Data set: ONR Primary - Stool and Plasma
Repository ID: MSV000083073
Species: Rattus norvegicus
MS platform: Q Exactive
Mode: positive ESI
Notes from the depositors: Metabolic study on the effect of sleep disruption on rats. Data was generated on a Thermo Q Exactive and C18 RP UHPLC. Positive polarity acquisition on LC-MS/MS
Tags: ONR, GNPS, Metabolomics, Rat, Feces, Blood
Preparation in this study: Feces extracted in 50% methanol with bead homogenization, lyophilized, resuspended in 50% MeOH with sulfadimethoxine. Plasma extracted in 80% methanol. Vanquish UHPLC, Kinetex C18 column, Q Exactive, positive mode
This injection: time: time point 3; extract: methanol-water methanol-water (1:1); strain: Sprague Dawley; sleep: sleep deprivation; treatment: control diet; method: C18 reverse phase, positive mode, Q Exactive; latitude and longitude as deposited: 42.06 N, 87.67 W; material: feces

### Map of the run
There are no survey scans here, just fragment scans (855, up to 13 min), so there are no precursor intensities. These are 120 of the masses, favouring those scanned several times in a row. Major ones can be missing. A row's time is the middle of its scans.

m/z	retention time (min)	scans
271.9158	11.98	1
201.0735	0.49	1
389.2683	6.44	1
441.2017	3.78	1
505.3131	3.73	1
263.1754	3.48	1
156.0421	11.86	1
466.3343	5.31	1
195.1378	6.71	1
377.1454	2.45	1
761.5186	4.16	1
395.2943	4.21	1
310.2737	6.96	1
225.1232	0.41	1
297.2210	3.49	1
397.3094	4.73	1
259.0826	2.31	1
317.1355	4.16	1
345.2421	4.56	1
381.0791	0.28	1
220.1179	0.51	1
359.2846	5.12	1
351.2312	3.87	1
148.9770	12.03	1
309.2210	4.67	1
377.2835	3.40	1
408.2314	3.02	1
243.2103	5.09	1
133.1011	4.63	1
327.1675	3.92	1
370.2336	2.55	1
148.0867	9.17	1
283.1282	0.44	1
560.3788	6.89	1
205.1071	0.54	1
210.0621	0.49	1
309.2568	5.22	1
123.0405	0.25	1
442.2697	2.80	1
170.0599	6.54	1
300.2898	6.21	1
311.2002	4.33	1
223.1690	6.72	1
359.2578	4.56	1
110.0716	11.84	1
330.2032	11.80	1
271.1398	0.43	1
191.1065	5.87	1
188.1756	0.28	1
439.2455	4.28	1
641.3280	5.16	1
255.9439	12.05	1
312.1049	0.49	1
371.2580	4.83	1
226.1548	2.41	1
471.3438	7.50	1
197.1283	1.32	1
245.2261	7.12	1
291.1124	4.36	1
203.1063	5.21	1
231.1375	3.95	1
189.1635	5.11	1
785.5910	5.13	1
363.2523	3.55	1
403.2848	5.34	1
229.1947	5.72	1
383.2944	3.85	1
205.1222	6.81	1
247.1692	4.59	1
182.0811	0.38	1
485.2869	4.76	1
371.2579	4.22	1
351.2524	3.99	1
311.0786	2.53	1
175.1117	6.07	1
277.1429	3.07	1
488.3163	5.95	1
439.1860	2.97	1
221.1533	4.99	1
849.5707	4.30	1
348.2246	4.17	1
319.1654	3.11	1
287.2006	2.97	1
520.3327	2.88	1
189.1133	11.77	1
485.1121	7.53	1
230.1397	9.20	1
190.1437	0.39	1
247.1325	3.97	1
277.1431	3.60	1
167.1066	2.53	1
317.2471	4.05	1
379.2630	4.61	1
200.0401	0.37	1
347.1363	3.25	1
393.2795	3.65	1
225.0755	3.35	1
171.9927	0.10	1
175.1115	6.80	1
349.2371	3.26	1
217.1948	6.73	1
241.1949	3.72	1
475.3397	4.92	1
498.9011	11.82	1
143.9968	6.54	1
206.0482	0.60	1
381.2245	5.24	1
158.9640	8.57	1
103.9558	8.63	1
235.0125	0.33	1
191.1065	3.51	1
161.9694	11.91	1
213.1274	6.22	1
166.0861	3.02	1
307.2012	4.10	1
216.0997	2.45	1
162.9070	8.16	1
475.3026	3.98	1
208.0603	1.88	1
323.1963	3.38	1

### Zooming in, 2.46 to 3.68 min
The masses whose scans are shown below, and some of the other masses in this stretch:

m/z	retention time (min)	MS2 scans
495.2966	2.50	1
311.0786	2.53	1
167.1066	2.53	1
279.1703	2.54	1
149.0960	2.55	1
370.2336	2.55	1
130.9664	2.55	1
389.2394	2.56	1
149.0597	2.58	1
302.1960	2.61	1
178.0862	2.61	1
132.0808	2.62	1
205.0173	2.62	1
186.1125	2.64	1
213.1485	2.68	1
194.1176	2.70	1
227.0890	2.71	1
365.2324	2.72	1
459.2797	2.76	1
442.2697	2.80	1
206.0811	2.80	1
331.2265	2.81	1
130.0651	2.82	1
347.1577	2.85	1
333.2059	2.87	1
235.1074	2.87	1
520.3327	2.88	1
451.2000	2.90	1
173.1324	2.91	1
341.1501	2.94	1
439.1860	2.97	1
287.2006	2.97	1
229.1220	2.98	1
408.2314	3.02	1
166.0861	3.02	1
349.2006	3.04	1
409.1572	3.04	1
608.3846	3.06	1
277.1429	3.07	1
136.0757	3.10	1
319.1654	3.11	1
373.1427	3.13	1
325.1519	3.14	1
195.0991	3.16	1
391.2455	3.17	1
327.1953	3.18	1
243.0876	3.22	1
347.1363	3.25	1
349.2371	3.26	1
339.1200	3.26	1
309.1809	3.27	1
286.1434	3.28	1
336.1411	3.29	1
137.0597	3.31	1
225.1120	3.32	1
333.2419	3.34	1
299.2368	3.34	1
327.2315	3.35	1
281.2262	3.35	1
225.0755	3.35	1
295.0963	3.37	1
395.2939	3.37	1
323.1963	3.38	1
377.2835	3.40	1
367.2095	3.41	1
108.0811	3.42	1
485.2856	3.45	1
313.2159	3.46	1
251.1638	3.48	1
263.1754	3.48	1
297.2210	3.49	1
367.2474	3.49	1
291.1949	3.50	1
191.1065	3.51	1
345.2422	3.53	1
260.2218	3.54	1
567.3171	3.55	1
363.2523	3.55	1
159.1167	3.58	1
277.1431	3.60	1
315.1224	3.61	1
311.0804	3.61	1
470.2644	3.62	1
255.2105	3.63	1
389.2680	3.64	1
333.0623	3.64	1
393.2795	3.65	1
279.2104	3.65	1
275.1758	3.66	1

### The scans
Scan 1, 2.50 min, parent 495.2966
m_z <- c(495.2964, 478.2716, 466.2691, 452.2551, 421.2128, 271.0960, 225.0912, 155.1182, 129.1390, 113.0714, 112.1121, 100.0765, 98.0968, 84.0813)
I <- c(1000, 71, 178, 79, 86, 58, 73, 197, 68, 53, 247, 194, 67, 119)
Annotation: Likely formula C28H38N4O4 ([M+H]+, ion C28H39N4O4+). Estimated probability 0.95. Class: Macrolactams.
Assigned peaks:
m/z 84.0813 C5H10N+
m/z 98.0968 C6H12N+
m/z 100.0765 C5H10NO+
m/z 112.1121 C7H14N+
m/z 113.0714 C5H9N2O+
m/z 129.1390 C7H17N2+
m/z 155.1182 C8H15N2O+
m/z 225.0912 C15H13O2+
m/z 271.0960 C16H15O4+
m/z 421.2128 C25H29N2O4+ (loss of C3H10N2)
m/z 452.2551 C26H34N3O4+ (loss of C2H5N)
m/z 466.2691 C27H36N3O4+ (loss of CH3N)
m/z 478.2716 C28H36N3O4+ (loss of NH3)
m/z 495.2964 precursor
Chance of each structure for C28H38N4O4 [M+H]+:
O=C1CC2NCCCNCCCCN(CCCN1)C(=O)CCc1ccc(O)c(c1)Oc1ccc2cc1 (in silico), p=0.18
something else, p=0.82

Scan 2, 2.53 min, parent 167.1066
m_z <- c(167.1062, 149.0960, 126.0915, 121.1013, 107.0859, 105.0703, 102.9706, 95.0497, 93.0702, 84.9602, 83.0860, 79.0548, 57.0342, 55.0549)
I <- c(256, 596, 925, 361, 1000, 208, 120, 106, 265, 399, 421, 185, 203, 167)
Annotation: The ion is C10H15O2+. Estimated probability 1.00.
Assigned peaks:
m/z 55.0549 C4H7+ (loss of C6H8O2)
m/z 57.0342 C3H5O+ (loss of C7H10O)
m/z 79.0548 C6H7+ (loss of C4H8O2)
m/z 83.0860 C6H11+ (loss of C4H4O2)
m/z 93.0702 C7H9+ (loss of C3H6O2)
m/z 95.0497 C6H7O+ (loss of C4H8O)
m/z 105.0703 C8H9+ (loss of C2H6O2)
m/z 107.0859 C8H11+ (loss of C2H4O2)
m/z 121.1013 C9H13+ (loss of CH2O2)
m/z 149.0960 C10H13O+ (loss of H2O)
m/z 167.1062 precursor

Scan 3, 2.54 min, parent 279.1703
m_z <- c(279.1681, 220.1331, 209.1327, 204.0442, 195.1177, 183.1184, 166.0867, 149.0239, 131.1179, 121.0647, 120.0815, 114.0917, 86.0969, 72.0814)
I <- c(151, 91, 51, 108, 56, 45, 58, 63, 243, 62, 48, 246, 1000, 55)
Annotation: Likely formula C15H22N2O3 ([M+H]+, ion C15H23N2O3+). Estimated probability 0.93.
Assigned peaks:
m/z 72.0814 C4H10N+
m/z 86.0969 C5H12N+ (loss of C10H11NO3)
m/z 114.0917 C6H12NO+ (loss of C9H11NO2)
m/z 120.0815 C8H10N+ (loss of C7H13NO3)
m/z 121.0647 C8H9O+ (loss of C7H14N2O2)
m/z 131.1179 C6H15N2O+ (loss of C9H8O2)
m/z 149.0239 C8H5O3+ (loss of C7H18N2)
m/z 166.0867 C9H12NO2+ (loss of C6H11NO)
m/z 220.1331 C13H18NO2+ (loss of C2H5NO)
m/z 279.1681 precursor
Chance of each structure for C15H22N2O3 [M+H]+:
H-Ile-Phe, CCC(C)C(N)C(=O)NC(Cc1ccccc1)C(=O)O, p=0.16
H-Leu-Phe-OH, CC(C)CC(N)C(=O)NC(Cc1ccccc1)C(=O)O, p=0.12
something else, p=0.72

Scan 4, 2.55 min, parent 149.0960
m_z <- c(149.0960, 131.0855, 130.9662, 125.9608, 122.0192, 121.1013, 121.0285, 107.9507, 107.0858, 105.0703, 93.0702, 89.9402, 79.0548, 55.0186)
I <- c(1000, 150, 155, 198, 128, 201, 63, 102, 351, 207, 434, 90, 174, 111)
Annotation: The ion is C10H13O+. Estimated probability 1.00.
Assigned peaks:
m/z 55.0186 C3H3O+ (loss of C7H10)
m/z 79.0548 C6H7+ (loss of C4H6O)
m/z 93.0702 C7H9+ (loss of C3H4O)
m/z 105.0703 C8H9+ (loss of C2H4O)
m/z 107.0858 C8H11+ (loss of C2H2O)
m/z 121.1013 C9H13+ (loss of CO)
m/z 131.0855 C10H11+ (loss of H2O)
m/z 149.0960 precursor
Chance of each structure for C10H14O2 [M+H-H2O]+:
Perillic acid, C=C(C)C1CC=C(C(=O)O)CC1, p=0.19
suspensolide, CC1=CCOC(=O)CC=CCC1, p=0.04
something else, p=0.77

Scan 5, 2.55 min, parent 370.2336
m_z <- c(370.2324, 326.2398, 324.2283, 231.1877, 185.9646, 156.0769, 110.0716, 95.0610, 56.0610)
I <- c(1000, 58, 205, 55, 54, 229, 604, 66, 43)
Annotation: Ion formula probably C18H32N3O5+. Estimated probability 0.84.
Assigned peaks:
m/z 95.0610 C5H7N2+
m/z 110.0716 C5H8N3+
m/z 156.0769 C6H10N3O2+
m/z 324.2283 C17H30N3O3+ (loss of CH2O2)
m/z 370.2324 precursor

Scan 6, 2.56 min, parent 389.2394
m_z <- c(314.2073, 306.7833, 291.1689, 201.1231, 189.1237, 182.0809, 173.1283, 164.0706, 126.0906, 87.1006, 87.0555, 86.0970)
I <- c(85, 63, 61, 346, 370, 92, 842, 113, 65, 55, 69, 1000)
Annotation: Likely formula C17H32N4O6 ([M+H]+, ion C17H33N4O6+). Estimated probability 0.97.
Assigned peaks:
m/z 86.0970 C5H12N+
m/z 87.0555 C3H7N2O+
m/z 126.0906 C7H12NO+
m/z 164.0706 C9H10NO2+
m/z 173.1283 C8H17N2O2+
m/z 182.0809 C9H12NO3+
m/z 189.1237 C8H17N2O3+
m/z 201.1231 C9H17N2O3+ (loss of C8H16N2O3)
m/z 314.2073 C15H28N3O4+ (loss of C2H5NO2)
Chance of each structure for C17H32N4O6 [M+H]+:
CC(C)CC(NC(=O)C(N)CO)C(=O)NC(CC(C)C)C(=O)NCC(=O)O (in silico), p=0.12
CCC(C)C(NC(=O)C(N)CO)C(=O)NC(CC(C)C)C(=O)NCC(=O)O (in silico), p=0.03
something else, p=0.85

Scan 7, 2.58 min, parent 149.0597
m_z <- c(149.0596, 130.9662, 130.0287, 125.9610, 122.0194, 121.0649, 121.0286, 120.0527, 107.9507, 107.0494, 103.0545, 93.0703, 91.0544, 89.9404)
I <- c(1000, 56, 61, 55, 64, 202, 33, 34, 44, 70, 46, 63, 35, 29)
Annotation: The ion is C9H9O2+. Estimated probability 1.00.
Assigned peaks:
m/z 91.0544 C7H7+ (loss of C2H2O2)
m/z 93.0703 C7H9+ (loss of C2O2)
m/z 103.0545 C8H7+ (loss of CH2O2)
m/z 107.0494 C7H7O+ (loss of C2H2O)
m/z 121.0286 C7H5O2+ (loss of C2H4)
m/z 121.0649 C8H9O+ (loss of CO)
m/z 149.0596 precursor

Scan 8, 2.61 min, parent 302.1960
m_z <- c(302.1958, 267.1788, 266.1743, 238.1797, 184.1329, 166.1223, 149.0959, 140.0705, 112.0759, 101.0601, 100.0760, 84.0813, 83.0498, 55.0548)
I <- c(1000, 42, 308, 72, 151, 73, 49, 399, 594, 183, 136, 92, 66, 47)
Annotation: Likely formula C15H27NO5 ([M+H]+, ion C15H28NO5+). Estimated probability 0.92.
Assigned peaks:
m/z 55.0548 C4H7+
m/z 83.0498 C5H7O+
m/z 84.0813 C5H10N+
m/z 100.0760 C5H10NO+
m/z 101.0601 C5H9O2+
m/z 112.0759 C6H10NO+ (loss of C9H18O4)
m/z 140.0705 C7H10NO2+ (loss of C8H18O3)
m/z 149.0959 C10H13O+
m/z 166.1223 C10H16NO+ (loss of C5H12O4)
m/z 184.1329 C10H18NO2+ (loss of C5H10O3)
m/z 238.1797 C14H24NO2+ (loss of CH2O2 + H2O)
m/z 266.1743 C15H24NO3+ (loss of 2 H2O)
m/z 302.1958 precursor

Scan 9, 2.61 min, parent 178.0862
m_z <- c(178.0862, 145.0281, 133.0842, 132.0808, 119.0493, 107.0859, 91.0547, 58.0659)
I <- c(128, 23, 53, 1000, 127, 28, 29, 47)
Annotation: Likely formula C10H11NO2 ([M+H]+, ion C10H12NO2+). Estimated probability 0.95.
Assigned peaks:
m/z 58.0659 C3H8N+ (loss of C7H4O2)
m/z 119.0493 C8H7O+ (loss of C2H5NO)
m/z 132.0808 C9H10N+ (loss of CH2O2)
m/z 178.0862 precursor
Chance of each structure for C10H11NO2 [M+H]+:
1,2,3,4-Tetrahydroisoquinoline-3-carboxylic acid, O=C(O)C1Cc2ccccc2CN1, p=0.12
O=C(O)C1NCCc2ccccc21, p=0.03
something else, p=0.85

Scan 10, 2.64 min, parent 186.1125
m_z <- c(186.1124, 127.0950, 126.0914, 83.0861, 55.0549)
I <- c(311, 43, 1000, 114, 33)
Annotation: The ion is C9H16NO3+. Estimated probability 0.99.
Assigned peaks:
m/z 83.0861 C6H11+ (loss of C3H5NO3)
m/z 126.0914 C7H12NO+ (loss of C2H4O2)
m/z 186.1124 precursor

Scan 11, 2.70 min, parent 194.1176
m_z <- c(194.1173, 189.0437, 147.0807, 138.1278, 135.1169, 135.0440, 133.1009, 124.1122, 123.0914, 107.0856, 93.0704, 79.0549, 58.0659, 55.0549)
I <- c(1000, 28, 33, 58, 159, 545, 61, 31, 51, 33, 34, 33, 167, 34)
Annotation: The ion is C11H16NO2+. Estimated probability 1.00.
Assigned peaks:
m/z 55.0549 C4H7+ (loss of C7H9NO2)
m/z 58.0659 C3H8N+ (loss of C8H8O2)
m/z 79.0549 C6H7+ (loss of C5H9NO2)
m/z 93.0704 C7H9+ (loss of C4H7NO2)
m/z 107.0856 C8H11+ (loss of C3H5NO2)
m/z 124.1122 C8H14N+ (loss of C3H2O2)
m/z 133.1009 C10H13+ (loss of CH3NO2)
m/z 135.0440 C8H7O2+ (loss of C3H9N)
m/z 135.1169 C10H15+ (loss of CHNO2)
m/z 138.1278 C9H16N+ (loss of C2O2)
m/z 147.0807 C10H11O+ (loss of CH5NO)
m/z 194.1173 precursor

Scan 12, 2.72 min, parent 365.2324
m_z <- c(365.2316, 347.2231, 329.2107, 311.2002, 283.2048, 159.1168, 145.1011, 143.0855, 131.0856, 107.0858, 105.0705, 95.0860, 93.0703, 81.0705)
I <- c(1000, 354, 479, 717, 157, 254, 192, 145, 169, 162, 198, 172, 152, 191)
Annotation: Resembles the [M+H]+ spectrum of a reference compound (CC(CCC(=O)O)C1CCC2C3C(=O)C(O)C4CC(O)CCC4(C)C3CCC12C, m/z 407.2792); the precursor differs by -C3H6. Formula C21H32O5, [M+H]+. The formula is firmer than the structure.
Assigned peaks:
m/z 81.0705 C6H9+
m/z 93.0703 C7H9+
m/z 95.0860 C7H11+
m/z 105.0705 C8H9+
m/z 107.0858 C8H11+
m/z 131.0856 C10H11+
m/z 143.0855 C11H11+
m/z 145.1011 C11H13+
m/z 159.1168 C12H15+
m/z 311.2002 C21H27O2+ (loss of 3 H2O)
m/z 329.2107 C21H29O3+ (loss of 2 H2O)
m/z 347.2231 C21H31O4+ (loss of H2O)
m/z 365.2316 precursor

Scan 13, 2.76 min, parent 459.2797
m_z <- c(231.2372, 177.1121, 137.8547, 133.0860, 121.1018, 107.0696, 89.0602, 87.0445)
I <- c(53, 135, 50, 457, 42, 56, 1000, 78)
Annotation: [M+H]+ of C20H42O11: decaethylene glycol, OCCOCCOCCOCCOCCOCCOCCOCCOCCOCCO. Estimated probability 0.91. Class: Organooxygen compounds.
Assigned peaks:
m/z 87.0445 C4H7O2+
m/z 89.0602 C4H9O2+
m/z 107.0696 C4H11O3+
m/z 121.1018 C9H13+
m/z 133.0860 C6H13O3+
m/z 177.1121 C8H17O4+
Chance of each structure for C20H42O11 [M+H]+:
decaethylene glycol, OCCOCCOCCOCCOCCOCCOCCOCCOCCOCCO, p=0.91
something else, p=0.09

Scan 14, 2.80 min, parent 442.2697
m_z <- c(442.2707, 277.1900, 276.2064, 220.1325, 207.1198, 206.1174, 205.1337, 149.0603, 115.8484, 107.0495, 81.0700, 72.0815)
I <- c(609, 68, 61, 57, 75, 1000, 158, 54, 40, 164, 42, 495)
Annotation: Likely formula C25H35N3O4 ([M+H]+, ion C25H36N3O4+). Estimated probability 0.95. Class: Phenols.
Assigned peaks:
m/z 72.0815 C4H10N+
m/z 81.0700 C6H9+
m/z 107.0495 C7H7O+
m/z 149.0603 C9H9O2+
m/z 205.1337 C12H17N2O+
m/z 206.1174 C12H16NO2+
m/z 220.1325 C13H18NO2+
m/z 276.2064 C16H26N3O+ (loss of C9H10O3)
m/z 442.2707 precursor
Chance of each structure for C25H35N3O4 [M+H]+:
NCCCCN(CCCNC(=O)CCc1ccc(O)cc1)C(=O)CCc1ccc(O)cc1 (in silico), p=0.17
O=C(CCc1ccc(O)cc1)NCCCCNCCCNC(=O)CCc1ccc(O)cc1 (in silico), p=0.03
something else, p=0.80

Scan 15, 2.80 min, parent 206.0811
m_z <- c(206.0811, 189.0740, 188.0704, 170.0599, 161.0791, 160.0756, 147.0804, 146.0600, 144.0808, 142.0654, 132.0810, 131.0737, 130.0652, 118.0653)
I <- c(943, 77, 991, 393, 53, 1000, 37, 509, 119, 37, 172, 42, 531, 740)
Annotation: Level 2: Indolelactic acid | C11H11NO3 | [M+H]+ | O=C(O)C(O)Cc1c[nH]c2ccccc12.
Assigned peaks:
m/z 118.0653 C8H8N+ (loss of C3H4O3)
m/z 130.0652 C9H8N+ indolylmethyl (quinolinium)
m/z 132.0810 C9H10N+ (loss of C2H2O3)
m/z 142.0654 C10H8N+ (loss of CH2O2 + H2O)
m/z 144.0808 C10H10N+ (loss of CH2O3)
m/z 146.0600 C9H8NO+ (loss of C2H4O2)
m/z 160.0756 C10H10NO+ (loss of CH2O2)
m/z 170.0599 C11H8NO+ (loss of 2 H2O)
m/z 188.0704 C11H10NO2+ (loss of H2O)
m/z 206.0811 precursor

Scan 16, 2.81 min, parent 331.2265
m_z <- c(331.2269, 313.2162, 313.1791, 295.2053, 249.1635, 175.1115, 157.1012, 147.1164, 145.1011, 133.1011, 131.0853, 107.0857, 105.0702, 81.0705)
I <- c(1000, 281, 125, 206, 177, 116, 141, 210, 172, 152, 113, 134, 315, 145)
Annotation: The ion is C21H31O3+. Estimated probability 0.99.
Assigned peaks:
m/z 81.0705 C6H9+
m/z 105.0702 C8H9+
m/z 107.0857 C8H11+
m/z 131.0853 C10H11+
m/z 133.1011 C10H13+ (loss of C11H18O3)
m/z 145.1011 C11H13+ (loss of C10H18O3)
m/z 147.1164 C11H15+ (loss of C10H16O3)
m/z 157.1012 C12H13+ (loss of C9H18O3)
m/z 175.1115 C12H15O+ (loss of C9H16O2)
m/z 249.1635 C19H21+
m/z 295.2053 C21H27O+ (loss of 2 H2O)
m/z 313.2162 C21H29O2+ (loss of H2O)
m/z 331.2269 precursor
Chance of each structure:
16,17-Epoxypregnenolone, CC(=O)C12OC1CC1C3CC=C4CC(O)CCC4(C)C3CCC12C as [M+H]+, p=0.08
CC(=O)C1(O)CCC2C3CCC4CC(O)CCC4(C)C3C(=O)CC21C as [M+H-H2O]+, p=0.07
7-Ketopregnenolone, CC(=O)C1CCC2C3C(=O)C=C4CC(O)CCC4(C)C3CCC12C as [M+H]+, p=0.03
something else, p=0.82

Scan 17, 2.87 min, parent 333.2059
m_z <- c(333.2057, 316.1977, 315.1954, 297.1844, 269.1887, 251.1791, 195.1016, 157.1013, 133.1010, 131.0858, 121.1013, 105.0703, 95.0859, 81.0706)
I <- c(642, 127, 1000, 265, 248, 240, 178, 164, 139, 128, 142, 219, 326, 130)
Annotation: Likely formula C20H28O4 ([M+H]+, ion C20H29O4+). Estimated probability 0.82.
Assigned peaks:
m/z 81.0706 C6H9+
m/z 95.0859 C7H11+
m/z 105.0703 C8H9+
m/z 121.1013 C9H13+
m/z 131.0858 C10H11+
m/z 133.1010 C10H13+
m/z 157.1013 C12H13+ (loss of C8H16O4)
m/z 195.1016 C11H15O3+ (loss of C9H14O)
m/z 251.1791 C19H23+
m/z 297.1844 C20H25O2+ (loss of 2 H2O)
m/z 315.1954 C20H27O3+ (loss of H2O)
m/z 333.2057 precursor

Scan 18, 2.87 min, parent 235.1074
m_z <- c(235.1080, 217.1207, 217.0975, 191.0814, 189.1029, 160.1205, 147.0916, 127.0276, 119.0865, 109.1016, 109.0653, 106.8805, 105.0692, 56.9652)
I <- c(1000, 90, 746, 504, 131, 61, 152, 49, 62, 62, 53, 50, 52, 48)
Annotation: Likely formula C12H14N2O3 ([M+H]+, ion C12H15N2O3+). Estimated probability 0.92.
Assigned peaks:
m/z 105.0692 C8H9+ (loss of C4H6N2O3)
m/z 109.0653 C7H9O+ (loss of C5H6N2O2)
m/z 109.1016 C8H13+ (loss of C4H2N2O3)
m/z 119.0865 C9H11+ (loss of C3H4N2O3)
m/z 147.0916 C9H11N2+ (loss of C3H4O3)
m/z 189.1029 C11H13N2O+ (loss of CH2O2)
m/z 191.0814 C10H11N2O2+ (loss of C2H4O)
m/z 217.0975 C12H13N2O2+ (loss of H2O)
m/z 235.1080 precursor
Chance of each structure for C12H14N2O3 [M+H]+:
4-(2-hydroxyethyl)-6,7-dimethyl-1H-quinoxaline-2,3-dione, Cc1cc2[nH]c(=O)c(=O)n(CCO)c2cc1C, p=0.29
something else, p=0.71

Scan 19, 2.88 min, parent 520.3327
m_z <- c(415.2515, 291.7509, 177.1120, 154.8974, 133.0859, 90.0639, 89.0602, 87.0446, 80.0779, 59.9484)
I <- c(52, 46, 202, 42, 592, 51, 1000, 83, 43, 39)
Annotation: Putatively undecaethylene glycol (C22H46O12, [M+NH4]+): OCCOCCOCCOCCOCCOCCOCCOCCOCCOCCOCCO.
Assigned peaks:
m/z 87.0446 C4H7O2+
m/z 89.0602 C4H9O2+
m/z 133.0859 C6H13O3+
m/z 177.1120 C8H17O4+

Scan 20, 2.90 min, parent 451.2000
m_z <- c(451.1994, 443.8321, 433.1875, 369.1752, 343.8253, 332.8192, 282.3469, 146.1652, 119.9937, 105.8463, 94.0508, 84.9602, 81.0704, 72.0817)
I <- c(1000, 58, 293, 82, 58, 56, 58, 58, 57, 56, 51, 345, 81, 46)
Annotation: Fragments with one fitting formula: 146.1652 C7H20N3+, 81.0704 C6H9+.

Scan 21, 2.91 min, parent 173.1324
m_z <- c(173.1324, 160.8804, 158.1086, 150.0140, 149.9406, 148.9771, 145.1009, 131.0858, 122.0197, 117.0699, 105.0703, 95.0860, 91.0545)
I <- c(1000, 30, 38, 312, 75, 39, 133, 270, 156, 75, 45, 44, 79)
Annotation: The ion is C13H17+. Estimated probability 0.95.
Assigned peaks:
m/z 91.0545 C7H7+ (loss of C6H10)
m/z 95.0860 C7H11+ (loss of C6H6)
m/z 105.0703 C8H9+ (loss of C5H8)
m/z 117.0699 C9H9+ (loss of C4H8)
m/z 131.0858 C10H11+ (loss of C3H6)
m/z 145.1009 C11H13+ (loss of C2H4)
m/z 158.1086 C12H14+•
m/z 173.1324 precursor
Chance of each structure for C13H18O [M+H-H2O]+:
1,4,4-trimethyl-2,3-dihydronaphthalen-1-ol, CC1(C)CCC(C)(O)c2ccccc21, p=0.08
2-(5,6,7,8-tetrahydronaphthalen-2-yl)propan-2-ol, CC(C)(O)c1ccc2c(c1)CCCC2, p=0.04
2-(5,6,7,8-tetrahydronaphthalen-1-yl)propan-2-ol, CC(C)(O)c1cccc2c1CCCC2, p=0.03
something else, p=0.85

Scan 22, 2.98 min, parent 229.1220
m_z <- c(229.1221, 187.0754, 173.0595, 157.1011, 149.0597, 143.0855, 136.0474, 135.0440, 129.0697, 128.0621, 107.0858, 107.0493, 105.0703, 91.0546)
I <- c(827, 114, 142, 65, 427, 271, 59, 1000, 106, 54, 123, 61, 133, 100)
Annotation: The ion is C15H17O2+. Estimated probability 0.99.
Assigned peaks:
m/z 91.0546 C7H7+ (loss of C8H10O2)
m/z 105.0703 C8H9+ (loss of C7H8O2)
m/z 107.0493 C7H7O+ (loss of C8H10O)
m/z 107.0858 C8H11+ (loss of C7H6O2)
m/z 129.0697 C10H9+ (loss of C5H8O2)
m/z 135.0440 C8H7O2+ (loss of C7H10)
m/z 143.0855 C11H11+ (loss of C4H6O2)
m/z 149.0597 C9H9O2+ (loss of C6H8)
m/z 157.1011 C12H13+ (loss of C3H4O2)
m/z 173.0595 C11H9O2+ (loss of C4H8)
m/z 187.0754 C12H11O2+ (loss of C3H6)
m/z 229.1221 precursor

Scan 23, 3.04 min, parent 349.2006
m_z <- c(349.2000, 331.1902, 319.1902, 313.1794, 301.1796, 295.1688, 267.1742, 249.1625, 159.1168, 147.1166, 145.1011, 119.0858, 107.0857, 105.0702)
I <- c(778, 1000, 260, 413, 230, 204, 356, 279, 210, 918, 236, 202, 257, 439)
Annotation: Likely formula C20H28O5 ([M+H]+, ion C20H29O5+). Estimated probability 0.86.
Assigned peaks:
m/z 105.0702 C8H9+
m/z 107.0857 C8H11+
m/z 119.0858 C9H11+
m/z 145.1011 C11H13+
m/z 147.1166 C11H15+
m/z 159.1168 C12H15+ (loss of C8H14O5)
m/z 267.1742 C19H23O+
m/z 295.1688 C20H23O2+ (loss of 3 H2O)
m/z 301.1796 C19H25O3+ (loss of CH4O2)
m/z 313.1794 C20H25O3+ (loss of 2 H2O)
m/z 319.1902 C19H27O4+ (loss of CH2O)
m/z 331.1902 C20H27O4+ (loss of H2O)
m/z 349.2000 precursor

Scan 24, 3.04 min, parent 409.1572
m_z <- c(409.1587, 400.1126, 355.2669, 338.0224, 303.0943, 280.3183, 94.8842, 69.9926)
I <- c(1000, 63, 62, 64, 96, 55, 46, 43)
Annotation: The ion is C17H26N2NaO8+. This ion alone may not settle the call.

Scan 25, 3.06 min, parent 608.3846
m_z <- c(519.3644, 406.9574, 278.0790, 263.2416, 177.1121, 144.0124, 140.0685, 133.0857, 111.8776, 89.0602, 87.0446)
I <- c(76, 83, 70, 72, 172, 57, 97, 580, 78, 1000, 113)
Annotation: [M+NH4]+ of C26H54O14: HO-PEG13-OH, OCCOCCOCCOCCOCCOCCOCCOCCOCCOCCOCCOCCOCCO. Estimated probability 0.94.
Assigned peaks:
m/z 87.0446 C4H7O2+
m/z 89.0602 C4H9O2+
m/z 133.0857 C6H13O3+
m/z 177.1121 C8H17O4+
Chance of each structure for C26H54O14 [M+NH4]+:
HO-PEG13-OH, OCCOCCOCCOCCOCCOCCOCCOCCOCCOCCOCCOCCOCCO, p=0.94
something else, p=0.06

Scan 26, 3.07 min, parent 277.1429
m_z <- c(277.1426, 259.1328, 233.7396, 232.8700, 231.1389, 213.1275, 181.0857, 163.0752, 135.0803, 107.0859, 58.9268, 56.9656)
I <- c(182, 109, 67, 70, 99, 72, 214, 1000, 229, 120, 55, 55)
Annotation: The ion is C16H21O4+. Estimated probability 1.00.
Assigned peaks:
m/z 107.0859 C8H11+ (loss of C8H10O4)
m/z 135.0803 C9H11O+ (loss of C7H10O3)
m/z 163.0752 C10H11O2+ (loss of C6H10O2)
m/z 181.0857 C10H13O3+ (loss of C6H8O)
m/z 213.1275 C15H17O+ (loss of CH2O2 + H2O)
m/z 231.1389 C15H19O2+ (loss of CH2O2)
m/z 259.1328 C16H19O3+ (loss of H2O)
m/z 277.1426 precursor
Chance of each structure for C16H20O4 [M+H]+:
CC1=C(C)C(=O)C(CCC2(C)CCC(=O)O2)=C(C)C1=O, p=0.15
CC(=CCC1=C(C)C(=O)C(C)=C(C)C1=O)CCC(=O)O, p=0.09
something else, p=0.76

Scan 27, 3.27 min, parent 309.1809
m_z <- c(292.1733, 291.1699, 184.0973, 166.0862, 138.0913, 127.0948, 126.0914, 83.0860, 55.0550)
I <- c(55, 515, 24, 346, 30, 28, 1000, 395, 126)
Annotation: C16H25N2O4+ fits the precursor's mass; [M+H]+ of C16H24N2O4. Structure not assigned.
Assigned peaks:
m/z 55.0550 C4H7+
m/z 83.0860 C6H11+
m/z 126.0914 C7H12NO+ (loss of C9H13NO3)
m/z 166.0862 C9H12NO2+ (loss of C7H13NO2)
m/z 291.1699 C16H23N2O3+ (loss of H2O)

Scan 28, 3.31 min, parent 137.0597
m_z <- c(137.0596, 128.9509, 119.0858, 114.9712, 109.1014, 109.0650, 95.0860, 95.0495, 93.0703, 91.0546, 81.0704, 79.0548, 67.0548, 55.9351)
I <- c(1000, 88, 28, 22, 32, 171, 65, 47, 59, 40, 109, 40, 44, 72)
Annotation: The ion is C8H9O2+. Estimated probability 1.00.
Assigned peaks:
m/z 67.0548 C5H7+ (loss of C3H2O2)
m/z 79.0548 C6H7+ (loss of C2H2O2)
m/z 81.0704 C6H9+ (loss of C2O2)
m/z 91.0546 C7H7+ (loss of CH2O2)
m/z 93.0703 C7H9+ (loss of CO2)
m/z 95.0495 C6H7O+ (loss of C2H2O)
m/z 109.0650 C7H9O+ (loss of CO)
m/z 137.0596 precursor

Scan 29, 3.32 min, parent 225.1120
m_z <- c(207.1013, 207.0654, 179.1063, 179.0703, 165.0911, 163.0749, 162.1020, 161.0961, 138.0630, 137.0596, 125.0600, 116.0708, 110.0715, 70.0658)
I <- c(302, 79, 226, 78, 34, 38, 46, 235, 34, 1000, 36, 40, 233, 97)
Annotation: Likely formula C12H16O4 ([M+H]+, ion C12H17O4+). Estimated probability 0.98.
Assigned peaks:
m/z 137.0596 C8H9O2+ (loss of C4H8O2)
m/z 161.0961 C11H13O+ (loss of CH2O2 + H2O)
m/z 179.0703 C10H11O3+ (loss of C2H6O)
m/z 179.1063 C11H15O2+ (loss of CH2O2)
m/z 207.1013 C12H15O3+ (loss of H2O)

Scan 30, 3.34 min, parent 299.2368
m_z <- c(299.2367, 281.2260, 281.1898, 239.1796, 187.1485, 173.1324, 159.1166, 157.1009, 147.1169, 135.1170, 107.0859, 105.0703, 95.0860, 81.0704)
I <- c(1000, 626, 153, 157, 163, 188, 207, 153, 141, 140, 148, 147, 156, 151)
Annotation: The ion is C21H31O+. Estimated probability 1.00. Class: Steroids and steroid derivatives.
Assigned peaks:
m/z 81.0704 C6H9+
m/z 95.0860 C7H11+
m/z 105.0703 C8H9+ (loss of C13H22O)
m/z 107.0859 C8H11+ (loss of C13H20O)
m/z 135.1170 C10H15+ (loss of C11H16O)
m/z 147.1169 C11H15+ (loss of C10H16O)
m/z 157.1009 C12H13+ (loss of C9H18O)
m/z 159.1166 C12H15+ (loss of C9H16O)
m/z 173.1324 C13H17+ (loss of C8H14O)
m/z 187.1485 C14H19+ (loss of C7H12O)
m/z 239.1796 C18H23+ (loss of C3H8O)
m/z 281.2260 C21H29+ (loss of H2O)
m/z 299.2367 precursor
Chance of each structure:
5beta-pregnan-3,20-dione, CC(=O)C1CCC2C3CCC4CC(=O)CCC4(C)C3CCC12C as [M+H-H2O]+, p=0.25
CC1=CCC2=C3CCC4CC(=O)CCC4(C)C3CCC2(C)C1 as [M+H]+, p=0.04
C=C=C1CCC2C3CC=C4CC(O)CCC4(C)C3CCC12C as [M+H]+, p=0.04
something else, p=0.67

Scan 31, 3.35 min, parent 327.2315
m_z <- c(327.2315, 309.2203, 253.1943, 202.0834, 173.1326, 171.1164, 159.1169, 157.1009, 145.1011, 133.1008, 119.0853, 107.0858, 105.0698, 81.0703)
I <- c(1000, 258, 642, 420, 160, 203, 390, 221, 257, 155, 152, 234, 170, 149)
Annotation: The ion is C22H31O2+. Estimated probability 1.00.
Assigned peaks:
m/z 81.0703 C6H9+
m/z 105.0698 C8H9+
m/z 107.0858 C8H11+
m/z 119.0853 C9H11+
m/z 133.1008 C10H13+ (loss of C12H18O2)
m/z 145.1011 C11H13+ (loss of C11H18O2)
m/z 157.1009 C12H13+ (loss of C10H18O2)
m/z 159.1169 C12H15+ (loss of C10H16O2)
m/z 171.1164 C13H15+ (loss of C9H16O2)
m/z 173.1326 C13H17+ (loss of C9H14O2)
m/z 253.1943 C19H25+ (loss of C3H6O2)
m/z 327.2315 precursor

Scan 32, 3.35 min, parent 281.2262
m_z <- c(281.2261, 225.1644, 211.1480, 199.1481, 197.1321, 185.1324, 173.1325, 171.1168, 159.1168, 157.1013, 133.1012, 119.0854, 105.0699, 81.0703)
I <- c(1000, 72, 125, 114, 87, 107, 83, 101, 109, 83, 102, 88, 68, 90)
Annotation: The ion is C21H29+. Estimated probability 1.00.
Assigned peaks:
m/z 81.0703 C6H9+
m/z 105.0699 C8H9+ (loss of C13H20)
m/z 119.0854 C9H11+ (loss of C12H18)
m/z 133.1012 C10H13+ (loss of C11H16)
m/z 157.1013 C12H13+ (loss of C9H16)
m/z 159.1168 C12H15+ (loss of C9H14)
m/z 171.1168 C13H15+ (loss of C8H14)
m/z 173.1325 C13H17+ (loss of C8H12)
m/z 185.1324 C14H17+ (loss of C7H12)
m/z 197.1321 C15H17+ (loss of C6H12)
m/z 199.1481 C15H19+ (loss of C6H10)
m/z 211.1480 C16H19+ (loss of C5H10)
m/z 225.1644 C17H21+ (loss of C4H8)
m/z 281.2261 precursor

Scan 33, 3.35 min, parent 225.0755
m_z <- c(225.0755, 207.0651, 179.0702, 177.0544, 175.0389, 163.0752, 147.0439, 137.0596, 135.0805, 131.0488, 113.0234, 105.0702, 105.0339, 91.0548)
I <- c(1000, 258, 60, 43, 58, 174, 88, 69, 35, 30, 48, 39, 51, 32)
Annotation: Likely formula C11H12O5 ([M+H]+, ion C11H13O5+). Estimated probability 0.96.
Assigned peaks:
m/z 91.0548 C7H7+ (loss of C4H6O5)
m/z 105.0339 C7H5O+ (loss of C4H8O4)
m/z 105.0702 C8H9+ (loss of C3H4O5)
m/z 113.0234 C5H5O3+ (loss of C6H8O2)
m/z 131.0488 C9H7O+ (loss of C2H6O4)
m/z 135.0805 C9H11O+ (loss of C2H2O4)
m/z 137.0596 C8H9O2+ (loss of C3H4O3)
m/z 147.0439 C9H7O2+ (loss of C2H6O3)
m/z 163.0752 C10H11O2+ (loss of CH2O3)
m/z 175.0389 C10H7O3+
m/z 177.0544 C10H9O3+ (loss of CH4O2)
m/z 179.0702 C10H11O3+ (loss of CH2O2)
m/z 207.0651 C11H11O4+ (loss of H2O)
m/z 225.0755 precursor
Chance of each structure for C11H12O5 [M+H]+:
Multiforisin A, CC=Cc1oc(=O)c(CO)c(OC)c1C=O, p=0.27
Erinaceolactone F, COc1cc2c(c(O)c1CCO)COC2=O, p=0.13
something else, p=0.60

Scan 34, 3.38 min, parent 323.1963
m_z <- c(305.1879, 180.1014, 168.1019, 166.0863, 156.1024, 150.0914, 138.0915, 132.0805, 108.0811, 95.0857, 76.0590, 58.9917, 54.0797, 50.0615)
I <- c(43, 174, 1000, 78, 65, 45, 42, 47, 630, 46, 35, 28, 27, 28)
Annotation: Ion formula probably C17H27N2O4+. Estimated probability 0.64.
Assigned peaks:
m/z 95.0857 C7H11+
m/z 108.0811 C7H10N+
m/z 132.0805 C9H10N+ (loss of C8H17NO4)
m/z 138.0915 C8H12NO+ (loss of C9H15NO3)
m/z 150.0914 C9H12NO+ (loss of C8H15NO3)
m/z 156.1024 C8H14NO2+ (loss of C9H13NO2)
m/z 166.0863 C9H12NO2+ (loss of C8H15NO2)
m/z 168.1019 C9H14NO2+ (loss of C8H13NO2)
m/z 180.1014 C10H14NO2+ (loss of C7H13NO2)

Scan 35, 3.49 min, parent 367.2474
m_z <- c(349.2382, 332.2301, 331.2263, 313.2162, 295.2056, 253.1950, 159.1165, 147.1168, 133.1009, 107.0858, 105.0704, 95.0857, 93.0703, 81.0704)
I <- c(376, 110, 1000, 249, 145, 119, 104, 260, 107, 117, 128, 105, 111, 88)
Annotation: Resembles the [M+H-H2O]+ spectrum of aphidicolin (CC1(CO)C(O)CCC2(C)C1CCC1CC3CC12CCC3(O)CO, m/z 321.2424); the precursor differs by +CH2O2. That gives C21H35O5+. The link is tentative.
Assigned peaks:
m/z 81.0704 C6H9+
m/z 93.0703 C7H9+
m/z 95.0857 C7H11+
m/z 105.0704 C8H9+
m/z 107.0858 C8H11+
m/z 133.1009 C10H13+
m/z 147.1168 C11H15+
m/z 159.1165 C12H15+
m/z 313.2162 C21H29O2+ (loss of 3 H2O)
m/z 331.2263 C21H31O3+ (loss of 2 H2O)
m/z 349.2382 C21H33O4+ (loss of H2O)

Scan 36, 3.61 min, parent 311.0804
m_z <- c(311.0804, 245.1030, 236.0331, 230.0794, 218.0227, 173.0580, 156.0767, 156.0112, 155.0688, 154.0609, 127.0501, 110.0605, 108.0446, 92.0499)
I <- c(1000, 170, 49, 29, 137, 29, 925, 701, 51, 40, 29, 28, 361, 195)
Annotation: Neutral formula C12H14N4O4S ([M+H]+); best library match Sulfadimethoxine, SMILES COc1cc(NS(=O)(=O)c2ccc(N)cc2)nc(OC)n1. The isomer Sulfadoxine (COc1ncnc(NS(=O)(=O)c2ccc(N)cc2)c1OC) fits about as well.
Assigned peaks:
m/z 92.0499 C6H6N+
m/z 108.0446 C6H6NO+
m/z 110.0605 C6H8NO+
m/z 127.0501 C5H7N2O2+ (loss of C7H8N2O2S)
m/z 154.0609 C6H8N3O2+ (loss of C6H7NO2S)
m/z 156.0112 C6H6NO2S+ (loss of C6H9N3O2)
m/z 156.0767 C6H10N3O2+ (loss of C6H5NO2S)
m/z 218.0227 C6H8N3O4S+ (loss of C6H7N)
m/z 245.1030 C12H13N4O2+ (loss of H2O2S)
m/z 311.0804 precursor

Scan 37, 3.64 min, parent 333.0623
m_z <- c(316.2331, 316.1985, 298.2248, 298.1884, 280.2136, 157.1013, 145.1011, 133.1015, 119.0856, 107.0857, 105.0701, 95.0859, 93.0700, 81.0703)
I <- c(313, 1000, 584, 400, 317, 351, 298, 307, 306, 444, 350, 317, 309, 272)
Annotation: Appears at about the same time as scan 36, and the two masses fit one molecule, C12H14N4O4S, as [M+H]+ there and [M+Na]+ here. The ion is then C12H14N4NaO4S+.

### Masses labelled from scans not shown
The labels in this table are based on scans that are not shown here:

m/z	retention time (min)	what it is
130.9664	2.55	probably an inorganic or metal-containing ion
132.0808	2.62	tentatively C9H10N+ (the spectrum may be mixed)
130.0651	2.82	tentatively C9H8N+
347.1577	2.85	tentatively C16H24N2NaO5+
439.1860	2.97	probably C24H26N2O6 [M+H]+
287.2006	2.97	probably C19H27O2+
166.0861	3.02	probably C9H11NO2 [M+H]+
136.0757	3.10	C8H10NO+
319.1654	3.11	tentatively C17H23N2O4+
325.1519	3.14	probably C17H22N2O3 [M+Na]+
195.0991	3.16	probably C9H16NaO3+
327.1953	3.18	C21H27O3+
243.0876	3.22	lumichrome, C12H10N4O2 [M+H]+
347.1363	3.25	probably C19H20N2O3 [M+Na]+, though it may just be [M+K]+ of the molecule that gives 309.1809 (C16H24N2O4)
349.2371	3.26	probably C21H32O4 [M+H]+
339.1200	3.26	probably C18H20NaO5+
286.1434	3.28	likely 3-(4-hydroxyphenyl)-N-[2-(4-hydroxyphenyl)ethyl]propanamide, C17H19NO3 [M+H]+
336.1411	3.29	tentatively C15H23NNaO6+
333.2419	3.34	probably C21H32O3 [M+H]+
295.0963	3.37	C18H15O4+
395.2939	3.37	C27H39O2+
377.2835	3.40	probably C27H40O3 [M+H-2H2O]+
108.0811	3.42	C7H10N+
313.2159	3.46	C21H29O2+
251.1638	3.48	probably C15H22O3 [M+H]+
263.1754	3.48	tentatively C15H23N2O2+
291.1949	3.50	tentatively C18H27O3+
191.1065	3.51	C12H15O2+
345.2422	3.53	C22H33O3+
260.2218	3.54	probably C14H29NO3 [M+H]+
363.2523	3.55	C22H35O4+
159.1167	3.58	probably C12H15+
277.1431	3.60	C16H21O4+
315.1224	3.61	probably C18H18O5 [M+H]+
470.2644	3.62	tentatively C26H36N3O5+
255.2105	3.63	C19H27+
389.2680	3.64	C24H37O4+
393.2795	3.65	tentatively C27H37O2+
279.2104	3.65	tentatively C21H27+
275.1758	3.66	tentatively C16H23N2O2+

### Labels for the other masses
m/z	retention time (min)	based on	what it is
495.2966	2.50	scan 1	probably C28H38N4O4 [M+H]+
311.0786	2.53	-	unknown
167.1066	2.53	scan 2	C10H15O2+
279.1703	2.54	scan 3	probably C15H22N2O3 [M+H]+
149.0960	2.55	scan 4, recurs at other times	C10H13O+ (perhaps background, or a peak's tail)
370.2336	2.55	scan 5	tentatively C18H32N3O5+
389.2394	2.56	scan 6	probably C17H32N4O6 [M+H]+
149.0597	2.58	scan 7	C9H9O2+
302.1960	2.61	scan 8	probably C15H27NO5 [M+H]+
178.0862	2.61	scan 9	probably C10H11NO2 [M+H]+
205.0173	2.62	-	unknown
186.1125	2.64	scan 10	C9H16NO3+
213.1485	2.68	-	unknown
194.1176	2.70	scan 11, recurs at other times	C11H16NO2+ (perhaps background, or a peak's tail)
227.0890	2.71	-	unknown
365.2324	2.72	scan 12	probably C21H32O5 [M+H]+
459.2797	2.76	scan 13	decaethylene glycol, C20H42O11 [M+H]+, usually a lab contaminant
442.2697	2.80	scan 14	probably C25H35N3O4 [M+H]+
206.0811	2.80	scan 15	putatively Indolelactic acid, C11H11NO3 [M+H]+
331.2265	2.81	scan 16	C21H31O3+
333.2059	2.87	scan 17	probably C20H28O4 [M+H]+
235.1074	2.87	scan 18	probably C12H14N2O3 [M+H]+
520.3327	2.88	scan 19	putatively undecaethylene glycol, C22H46O12 [M+NH4]+, usually a lab contaminant
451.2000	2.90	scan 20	unknown
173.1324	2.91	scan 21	C13H17+
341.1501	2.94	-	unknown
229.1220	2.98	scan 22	C15H17O2+
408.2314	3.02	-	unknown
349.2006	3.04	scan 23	probably C20H28O5 [M+H]+
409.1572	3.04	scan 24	probably C17H26N2NaO8+
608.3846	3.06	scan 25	HO-PEG13-OH, C26H54O14 [M+NH4]+, usually a lab contaminant
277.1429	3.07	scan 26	C16H21O4+
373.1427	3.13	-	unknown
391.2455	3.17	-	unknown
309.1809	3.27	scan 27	probably C16H24N2O4 [M+H]+
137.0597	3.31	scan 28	C8H9O2+
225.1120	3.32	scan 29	probably C12H16O4 [M+H]+
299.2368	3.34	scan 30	C21H31O+
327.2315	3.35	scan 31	C22H31O2+
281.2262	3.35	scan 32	C21H29+
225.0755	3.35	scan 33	probably C11H12O5 [M+H]+
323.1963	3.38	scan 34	tentatively C17H27N2O4+
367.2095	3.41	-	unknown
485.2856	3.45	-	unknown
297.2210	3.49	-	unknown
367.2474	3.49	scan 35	C21H35O5+
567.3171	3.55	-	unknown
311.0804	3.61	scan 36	putatively Sulfadimethoxine or an isomer, C12H14N4O4S [M+H]+, often an added standard
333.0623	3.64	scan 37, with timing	probably [M+Na]+ of the molecule that gives 311.0804 (putatively Sulfadimethoxine or an isomer), often an added standard

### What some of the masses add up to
- At 3.61 min, 2 masses probably come from one molecule, putatively Sulfadimethoxine or an isomer (C12H14N4O4S), often an added standard: 311.0804 [M+H]+ and 333.0623 [M+Na]+.